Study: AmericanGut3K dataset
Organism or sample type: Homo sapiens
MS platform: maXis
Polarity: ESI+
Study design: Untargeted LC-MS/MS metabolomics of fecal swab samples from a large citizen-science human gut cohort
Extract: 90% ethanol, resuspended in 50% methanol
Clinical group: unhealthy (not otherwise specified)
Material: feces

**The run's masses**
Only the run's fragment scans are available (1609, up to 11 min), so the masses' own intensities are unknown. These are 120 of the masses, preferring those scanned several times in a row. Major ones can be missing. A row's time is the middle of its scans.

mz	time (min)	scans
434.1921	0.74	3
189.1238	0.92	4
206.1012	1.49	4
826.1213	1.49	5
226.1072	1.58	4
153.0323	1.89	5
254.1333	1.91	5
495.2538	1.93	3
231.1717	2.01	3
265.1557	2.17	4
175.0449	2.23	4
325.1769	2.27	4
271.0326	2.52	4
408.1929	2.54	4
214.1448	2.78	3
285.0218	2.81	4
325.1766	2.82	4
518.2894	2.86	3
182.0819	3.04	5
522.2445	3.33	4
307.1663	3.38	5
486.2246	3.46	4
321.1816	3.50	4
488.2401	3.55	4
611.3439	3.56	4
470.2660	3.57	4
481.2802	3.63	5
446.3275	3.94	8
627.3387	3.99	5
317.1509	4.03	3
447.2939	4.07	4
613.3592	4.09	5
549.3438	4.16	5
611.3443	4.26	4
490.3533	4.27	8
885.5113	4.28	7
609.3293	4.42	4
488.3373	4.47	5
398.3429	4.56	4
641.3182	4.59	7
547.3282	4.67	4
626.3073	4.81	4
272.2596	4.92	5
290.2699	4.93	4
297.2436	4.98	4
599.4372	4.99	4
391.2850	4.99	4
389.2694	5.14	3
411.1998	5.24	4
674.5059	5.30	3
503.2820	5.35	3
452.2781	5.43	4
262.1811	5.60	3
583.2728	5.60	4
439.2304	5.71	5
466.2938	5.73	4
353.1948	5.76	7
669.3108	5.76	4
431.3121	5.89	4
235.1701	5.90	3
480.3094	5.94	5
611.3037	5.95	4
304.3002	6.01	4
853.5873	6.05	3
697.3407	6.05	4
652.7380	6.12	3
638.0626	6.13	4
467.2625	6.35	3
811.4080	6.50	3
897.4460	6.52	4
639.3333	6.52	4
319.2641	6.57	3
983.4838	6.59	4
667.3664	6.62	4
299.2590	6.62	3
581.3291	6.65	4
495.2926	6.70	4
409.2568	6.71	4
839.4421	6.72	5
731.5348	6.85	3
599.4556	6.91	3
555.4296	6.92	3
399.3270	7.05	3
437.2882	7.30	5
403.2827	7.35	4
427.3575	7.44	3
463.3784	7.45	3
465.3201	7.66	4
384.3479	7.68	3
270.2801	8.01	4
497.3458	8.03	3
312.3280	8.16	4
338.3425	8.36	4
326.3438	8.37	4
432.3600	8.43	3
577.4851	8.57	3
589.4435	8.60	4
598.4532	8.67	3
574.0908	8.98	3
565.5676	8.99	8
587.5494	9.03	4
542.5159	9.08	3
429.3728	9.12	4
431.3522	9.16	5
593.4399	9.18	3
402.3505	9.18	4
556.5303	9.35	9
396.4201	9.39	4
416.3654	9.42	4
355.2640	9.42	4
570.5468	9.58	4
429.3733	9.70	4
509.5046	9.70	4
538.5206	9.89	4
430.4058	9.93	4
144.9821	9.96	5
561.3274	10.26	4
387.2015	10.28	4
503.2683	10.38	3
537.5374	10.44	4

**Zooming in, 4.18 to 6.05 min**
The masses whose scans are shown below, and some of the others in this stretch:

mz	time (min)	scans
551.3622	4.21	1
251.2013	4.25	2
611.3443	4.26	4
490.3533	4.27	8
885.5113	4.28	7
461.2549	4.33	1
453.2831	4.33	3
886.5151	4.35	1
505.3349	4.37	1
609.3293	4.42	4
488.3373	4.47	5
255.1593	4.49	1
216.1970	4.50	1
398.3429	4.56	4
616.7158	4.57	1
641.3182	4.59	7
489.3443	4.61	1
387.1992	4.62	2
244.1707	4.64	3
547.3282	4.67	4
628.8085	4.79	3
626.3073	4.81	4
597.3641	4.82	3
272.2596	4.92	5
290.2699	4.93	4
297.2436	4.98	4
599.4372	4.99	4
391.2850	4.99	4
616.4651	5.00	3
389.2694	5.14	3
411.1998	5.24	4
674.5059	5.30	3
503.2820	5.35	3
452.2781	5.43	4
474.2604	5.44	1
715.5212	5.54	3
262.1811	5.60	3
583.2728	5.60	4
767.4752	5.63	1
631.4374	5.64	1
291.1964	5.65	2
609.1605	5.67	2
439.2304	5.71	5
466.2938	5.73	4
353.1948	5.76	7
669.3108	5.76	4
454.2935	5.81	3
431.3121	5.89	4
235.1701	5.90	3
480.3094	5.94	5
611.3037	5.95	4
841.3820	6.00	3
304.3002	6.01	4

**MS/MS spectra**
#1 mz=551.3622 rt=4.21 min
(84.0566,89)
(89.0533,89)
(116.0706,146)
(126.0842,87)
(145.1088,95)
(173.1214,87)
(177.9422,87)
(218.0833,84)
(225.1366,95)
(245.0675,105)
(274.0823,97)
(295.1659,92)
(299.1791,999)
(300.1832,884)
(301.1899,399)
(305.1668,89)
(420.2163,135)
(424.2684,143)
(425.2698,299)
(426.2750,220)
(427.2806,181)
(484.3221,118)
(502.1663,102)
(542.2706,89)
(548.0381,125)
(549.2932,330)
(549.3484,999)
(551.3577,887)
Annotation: By mass alone: 116.0706 C5H10NO2+.

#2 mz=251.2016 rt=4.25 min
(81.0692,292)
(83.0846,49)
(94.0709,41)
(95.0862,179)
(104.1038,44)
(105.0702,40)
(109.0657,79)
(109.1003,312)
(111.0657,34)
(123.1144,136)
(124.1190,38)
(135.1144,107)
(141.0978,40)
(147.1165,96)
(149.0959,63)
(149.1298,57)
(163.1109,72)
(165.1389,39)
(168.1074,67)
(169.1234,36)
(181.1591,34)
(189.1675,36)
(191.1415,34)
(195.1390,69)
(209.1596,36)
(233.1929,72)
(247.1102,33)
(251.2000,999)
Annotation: The ion is C16H27O2+. Confidence 0.91.
Peak formulas, by exact mass:
m/z 251.2000 C16H27O2+ (precursor)
m/z 191.1415 C13H19O+
m/z 181.1591 C12H21O+
m/z 163.1109 C11H15O+
m/z 149.0959 C10H13O+
m/z 147.1165 C11H15+
m/z 109.1003 C8H13+
m/z 105.0702 C8H9+
m/z 95.0862 C7H11+
m/z 83.0846 C6H11+
m/z 81.0692 C6H9+

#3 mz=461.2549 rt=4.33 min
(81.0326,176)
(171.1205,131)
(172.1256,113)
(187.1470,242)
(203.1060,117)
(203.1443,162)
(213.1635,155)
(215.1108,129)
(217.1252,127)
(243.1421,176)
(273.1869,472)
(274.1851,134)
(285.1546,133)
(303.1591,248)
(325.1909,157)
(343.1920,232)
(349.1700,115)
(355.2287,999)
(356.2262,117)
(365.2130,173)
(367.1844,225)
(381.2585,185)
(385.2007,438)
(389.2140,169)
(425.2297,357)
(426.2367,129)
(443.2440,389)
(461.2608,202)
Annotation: Best ion formula, uncertain: C26H37O7+. A better scan would help confirm this.

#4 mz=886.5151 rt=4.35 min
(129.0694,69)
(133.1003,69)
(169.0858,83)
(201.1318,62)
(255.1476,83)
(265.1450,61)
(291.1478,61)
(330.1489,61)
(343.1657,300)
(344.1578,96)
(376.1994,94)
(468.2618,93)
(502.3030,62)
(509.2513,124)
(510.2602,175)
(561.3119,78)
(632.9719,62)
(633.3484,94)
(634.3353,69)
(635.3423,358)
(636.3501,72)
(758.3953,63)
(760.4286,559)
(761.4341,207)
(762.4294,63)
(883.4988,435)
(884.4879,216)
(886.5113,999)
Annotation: By mass alone: 133.1003 C10H13+, 129.0694 C10H9+.

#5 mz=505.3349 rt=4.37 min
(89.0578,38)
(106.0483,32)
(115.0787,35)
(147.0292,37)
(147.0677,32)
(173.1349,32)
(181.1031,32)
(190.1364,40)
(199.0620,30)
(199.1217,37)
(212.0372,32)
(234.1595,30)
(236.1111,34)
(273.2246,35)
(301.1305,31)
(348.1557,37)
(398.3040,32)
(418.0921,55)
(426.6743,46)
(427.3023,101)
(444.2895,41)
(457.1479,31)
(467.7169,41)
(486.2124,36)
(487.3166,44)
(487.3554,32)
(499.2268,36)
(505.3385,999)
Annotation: Best ion formula, uncertain: C26H49O9+. A better scan would help confirm this.

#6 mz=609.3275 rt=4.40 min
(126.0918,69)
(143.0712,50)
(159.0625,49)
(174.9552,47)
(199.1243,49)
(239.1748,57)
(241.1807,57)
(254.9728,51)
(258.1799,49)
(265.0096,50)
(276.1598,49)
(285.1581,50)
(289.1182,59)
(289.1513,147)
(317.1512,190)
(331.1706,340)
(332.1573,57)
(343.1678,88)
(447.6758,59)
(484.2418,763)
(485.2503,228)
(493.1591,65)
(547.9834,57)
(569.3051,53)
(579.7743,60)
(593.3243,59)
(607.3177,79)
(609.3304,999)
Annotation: Ion C33H45N4O7+, likely [M+H]+ of C33H44N4O7; structure open. A better scan would help confirm this. Confidence 0.76.
Peak formulas, by exact mass:
m/z 609.3304 C33H45N4O7+ (precursor)
m/z 485.2503 C28H37O7+
m/z 484.2418 C26H34N3O6+
m/z 343.1678 C24H23O2+
m/z 331.1706 C23H23O2+
m/z 289.1182 C15H17N2O4+
m/z 285.1581 C17H21N2O2+
m/z 276.1598 C16H22NO3+
m/z 258.1799 C12H24N3O3+
m/z 241.1807 C14H25O3+
m/z 239.1748 C13H23N2O2+
m/z 126.0918 C7H12NO+

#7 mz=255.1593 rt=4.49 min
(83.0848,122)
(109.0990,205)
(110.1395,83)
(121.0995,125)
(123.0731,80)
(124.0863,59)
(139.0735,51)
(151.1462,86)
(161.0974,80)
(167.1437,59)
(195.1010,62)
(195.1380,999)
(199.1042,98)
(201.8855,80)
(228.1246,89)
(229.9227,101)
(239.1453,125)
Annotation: Best ion formula, uncertain: C14H23O4+. A better scan would help confirm this. Confidence 0.86.
Peak formulas, by exact mass:
m/z 195.1380 C12H19O2+
m/z 195.1010 C11H15O3+
m/z 167.1437 C11H19O+
m/z 83.0848 C6H11+

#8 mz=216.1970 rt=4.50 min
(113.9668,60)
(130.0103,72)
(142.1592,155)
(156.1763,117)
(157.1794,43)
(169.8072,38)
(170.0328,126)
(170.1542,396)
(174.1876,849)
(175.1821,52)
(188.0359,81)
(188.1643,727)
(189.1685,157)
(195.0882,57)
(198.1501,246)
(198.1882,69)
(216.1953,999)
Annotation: Best ion formula, uncertain: C12H26NO2+.

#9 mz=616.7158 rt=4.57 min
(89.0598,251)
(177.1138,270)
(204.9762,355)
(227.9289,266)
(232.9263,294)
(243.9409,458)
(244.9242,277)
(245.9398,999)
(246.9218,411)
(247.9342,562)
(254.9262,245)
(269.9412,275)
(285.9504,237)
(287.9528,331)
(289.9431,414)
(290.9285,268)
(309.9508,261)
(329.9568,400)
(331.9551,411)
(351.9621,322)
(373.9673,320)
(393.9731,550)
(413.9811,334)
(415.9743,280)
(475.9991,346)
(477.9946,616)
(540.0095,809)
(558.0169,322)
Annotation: Reads as inorganic or metal-containing ion. A better scan would help confirm this. Confidence 0.78.

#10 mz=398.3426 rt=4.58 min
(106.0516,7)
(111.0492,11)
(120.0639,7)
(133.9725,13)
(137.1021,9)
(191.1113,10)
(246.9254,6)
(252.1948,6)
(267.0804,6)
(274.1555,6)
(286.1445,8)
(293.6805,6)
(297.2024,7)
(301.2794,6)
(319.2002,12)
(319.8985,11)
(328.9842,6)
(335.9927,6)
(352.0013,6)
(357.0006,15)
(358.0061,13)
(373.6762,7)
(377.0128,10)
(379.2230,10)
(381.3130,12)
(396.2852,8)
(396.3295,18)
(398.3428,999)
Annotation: Best ion formula, uncertain: C27H44NO+.

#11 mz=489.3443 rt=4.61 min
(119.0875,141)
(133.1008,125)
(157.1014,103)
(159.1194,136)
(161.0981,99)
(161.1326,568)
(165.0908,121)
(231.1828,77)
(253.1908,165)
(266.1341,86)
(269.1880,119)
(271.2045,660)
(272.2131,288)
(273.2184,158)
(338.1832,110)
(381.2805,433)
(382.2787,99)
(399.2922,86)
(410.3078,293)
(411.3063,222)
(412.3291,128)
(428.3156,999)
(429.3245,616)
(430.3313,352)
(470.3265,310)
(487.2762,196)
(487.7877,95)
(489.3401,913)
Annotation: Losses from the precursor: C2H4O2 to 429.3245. By mass alone: 161.1326 C12H17+, 157.1014 C12H13+, 133.1008 C10H13+.

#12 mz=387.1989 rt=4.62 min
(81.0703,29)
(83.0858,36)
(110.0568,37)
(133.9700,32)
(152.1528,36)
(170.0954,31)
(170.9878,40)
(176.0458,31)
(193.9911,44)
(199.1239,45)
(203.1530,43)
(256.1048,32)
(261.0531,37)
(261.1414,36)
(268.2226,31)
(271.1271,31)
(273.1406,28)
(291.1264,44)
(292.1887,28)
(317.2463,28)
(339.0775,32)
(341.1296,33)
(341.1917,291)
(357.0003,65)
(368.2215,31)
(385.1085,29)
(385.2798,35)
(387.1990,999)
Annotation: Losses from the precursor: CH2O2 to 341.1917. By mass alone: 170.0954 C12H12N+, 83.0858 C6H11+, 81.0703 C6H9+.

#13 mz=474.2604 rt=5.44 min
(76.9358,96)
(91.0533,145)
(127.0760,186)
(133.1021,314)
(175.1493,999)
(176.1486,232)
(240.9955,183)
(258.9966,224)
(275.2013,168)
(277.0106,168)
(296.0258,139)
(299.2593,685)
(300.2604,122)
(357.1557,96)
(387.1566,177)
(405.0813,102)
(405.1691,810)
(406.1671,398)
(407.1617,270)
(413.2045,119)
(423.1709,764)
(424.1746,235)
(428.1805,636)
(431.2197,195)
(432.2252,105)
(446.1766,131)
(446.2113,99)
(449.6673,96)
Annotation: Best ion formula, uncertain: C21H42NNaO7P+. Another ion of the same compound would help confirm this. Much of the strong signal is not assigned to this ion.

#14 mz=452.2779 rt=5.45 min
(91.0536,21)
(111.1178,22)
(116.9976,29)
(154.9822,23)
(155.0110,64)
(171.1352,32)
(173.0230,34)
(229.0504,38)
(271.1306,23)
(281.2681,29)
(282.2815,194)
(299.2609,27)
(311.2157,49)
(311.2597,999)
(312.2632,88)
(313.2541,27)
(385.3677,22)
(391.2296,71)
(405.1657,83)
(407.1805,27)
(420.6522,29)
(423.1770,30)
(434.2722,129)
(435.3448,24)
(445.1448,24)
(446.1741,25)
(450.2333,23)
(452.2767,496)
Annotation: Level 3: LPE 16:1 | C21H42NO7P | [M+H]+. The chain is known only by its carbons and double bonds.
Peak formulas, by exact mass:
m/z 452.2767 C21H43NO7P+ (precursor)
m/z 155.0110 C3H8O5P+

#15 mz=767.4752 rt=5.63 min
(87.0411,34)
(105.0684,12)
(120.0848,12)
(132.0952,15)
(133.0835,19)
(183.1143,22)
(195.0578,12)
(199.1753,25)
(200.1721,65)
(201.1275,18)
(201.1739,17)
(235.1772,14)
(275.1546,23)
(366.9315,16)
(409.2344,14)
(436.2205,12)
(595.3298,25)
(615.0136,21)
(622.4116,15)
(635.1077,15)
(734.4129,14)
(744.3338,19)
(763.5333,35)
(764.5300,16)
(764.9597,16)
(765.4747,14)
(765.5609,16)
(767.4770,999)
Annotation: Best ion formula, uncertain: C36H72NaO15+. A better scan would help confirm this.

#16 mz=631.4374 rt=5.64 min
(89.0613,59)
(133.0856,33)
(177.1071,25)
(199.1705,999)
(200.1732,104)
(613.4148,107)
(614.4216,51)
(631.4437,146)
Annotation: Best ion formula, uncertain: C32H64NaO10+. Another ion of the same compound would help confirm this.

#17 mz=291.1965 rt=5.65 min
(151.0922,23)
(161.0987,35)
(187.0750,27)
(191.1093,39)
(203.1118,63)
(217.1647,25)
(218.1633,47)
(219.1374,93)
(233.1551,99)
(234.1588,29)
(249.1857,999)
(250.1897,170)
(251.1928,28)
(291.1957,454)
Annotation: The ion is C18H27O3+. A better scan would help confirm this. Confidence 0.98.
Peak formulas, by exact mass:
m/z 291.1957 C18H27O3+ (precursor)
m/z 249.1857 C16H25O2+
m/z 219.1374 C14H19O2+
Possible structures for C18H26O3 [M+H]+ (probability):
0.23 Octinoxate, CCCCC(CC)COC(=O)C=Cc1ccc(OC)cc1
0.03 COc1cc(C)c(OC(C)=O)c2c1C(C)CCC2C(C)C
0.74 something else

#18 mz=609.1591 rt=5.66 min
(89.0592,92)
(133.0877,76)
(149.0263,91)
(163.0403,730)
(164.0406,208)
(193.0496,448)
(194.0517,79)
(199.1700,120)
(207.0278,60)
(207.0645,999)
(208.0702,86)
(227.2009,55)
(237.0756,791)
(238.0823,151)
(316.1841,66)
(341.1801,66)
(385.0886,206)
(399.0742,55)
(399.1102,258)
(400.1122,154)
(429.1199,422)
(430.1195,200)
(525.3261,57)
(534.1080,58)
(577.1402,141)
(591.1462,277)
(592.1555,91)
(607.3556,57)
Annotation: Ion C31H29O13+, likely [M+H]+ of C31H28O13; structure open. Confidence 0.94.
Peak formulas, by exact mass:
m/z 591.1462 C31H27O12+
m/z 430.1195 C29H18O4+•
m/z 429.1199 C22H21O9+
m/z 400.1122 C21H20O8+•
m/z 385.0886 C20H17O8+
m/z 238.0823 C12H14O5+•
m/z 237.0756 C12H13O5+
m/z 207.0645 C11H11O4+
m/z 207.0278 C10H7O5+
m/z 193.0496 C10H9O4+
m/z 89.0592 C4H9O2+

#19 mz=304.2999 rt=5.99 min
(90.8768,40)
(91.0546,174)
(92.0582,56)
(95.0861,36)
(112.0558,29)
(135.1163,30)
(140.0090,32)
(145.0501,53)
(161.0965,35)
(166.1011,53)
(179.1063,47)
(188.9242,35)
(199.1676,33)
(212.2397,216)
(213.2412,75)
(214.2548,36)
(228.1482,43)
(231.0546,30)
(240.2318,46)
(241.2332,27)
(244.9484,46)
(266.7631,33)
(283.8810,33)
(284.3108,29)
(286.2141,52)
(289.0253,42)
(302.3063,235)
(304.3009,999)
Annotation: The ion is C21H38N+.

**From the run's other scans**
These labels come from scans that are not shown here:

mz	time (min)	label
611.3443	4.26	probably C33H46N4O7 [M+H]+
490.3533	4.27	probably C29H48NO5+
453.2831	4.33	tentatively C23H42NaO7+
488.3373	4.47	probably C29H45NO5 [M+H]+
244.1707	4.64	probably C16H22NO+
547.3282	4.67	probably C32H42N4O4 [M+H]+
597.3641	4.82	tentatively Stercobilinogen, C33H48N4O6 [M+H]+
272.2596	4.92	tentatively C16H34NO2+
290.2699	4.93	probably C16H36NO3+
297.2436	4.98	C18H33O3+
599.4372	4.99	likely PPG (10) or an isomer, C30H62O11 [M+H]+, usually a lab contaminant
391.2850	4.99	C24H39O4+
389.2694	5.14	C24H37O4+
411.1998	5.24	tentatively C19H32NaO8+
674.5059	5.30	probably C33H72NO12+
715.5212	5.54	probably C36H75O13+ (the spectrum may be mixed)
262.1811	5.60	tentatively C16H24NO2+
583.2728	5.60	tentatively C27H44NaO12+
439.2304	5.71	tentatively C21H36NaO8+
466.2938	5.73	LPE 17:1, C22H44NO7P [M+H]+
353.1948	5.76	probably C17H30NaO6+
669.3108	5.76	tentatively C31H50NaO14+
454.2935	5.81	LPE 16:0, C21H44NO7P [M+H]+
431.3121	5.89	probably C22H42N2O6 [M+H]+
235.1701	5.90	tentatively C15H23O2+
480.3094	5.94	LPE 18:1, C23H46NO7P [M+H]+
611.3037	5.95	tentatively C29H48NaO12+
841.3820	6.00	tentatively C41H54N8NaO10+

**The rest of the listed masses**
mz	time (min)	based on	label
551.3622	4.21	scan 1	unknown
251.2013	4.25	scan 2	C16H27O2+
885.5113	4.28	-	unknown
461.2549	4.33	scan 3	tentatively C26H37O7+
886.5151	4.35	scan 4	unknown
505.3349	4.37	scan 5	tentatively C26H49O9+
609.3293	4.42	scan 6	probably C33H44N4O7 [M+H]+
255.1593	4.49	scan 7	tentatively C14H23O4+
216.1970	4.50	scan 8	tentatively C12H26NO2+
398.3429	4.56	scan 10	tentatively C27H44NO+
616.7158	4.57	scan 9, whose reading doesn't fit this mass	unknown
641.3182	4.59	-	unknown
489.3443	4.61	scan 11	unknown
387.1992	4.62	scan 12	unknown
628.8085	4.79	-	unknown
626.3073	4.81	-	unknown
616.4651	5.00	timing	probably [M+NH4]+ of the molecule that gives 599.4372 (likely PPG (10) or an isomer), usually a lab contaminant
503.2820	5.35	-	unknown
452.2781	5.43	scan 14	LPE 16:1, C21H42NO7P [M+H]+
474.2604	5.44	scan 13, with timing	probably [M+Na]+ of the molecule that gives 452.2781 (LPE 16:1)
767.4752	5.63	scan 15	tentatively C36H72NaO15+
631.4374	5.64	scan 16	tentatively C32H64NaO10+
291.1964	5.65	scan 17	probably C18H27O3+
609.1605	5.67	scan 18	probably C31H28O13 [M+H]+
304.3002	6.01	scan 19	probably C21H38N+

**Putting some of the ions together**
- At 4.99 min, 2 masses probably come from one molecule, likely PPG (10) or an isomer (C30H62O11), usually a lab contaminant: 599.4372 [M+H]+ and 616.4651 [M+NH4]+.
- At 5.43 min, 2 masses probably come from one molecule, LPE 16:1 (C21H42NO7P): 452.2781 [M+H]+ and 474.2604 [M+Na]+.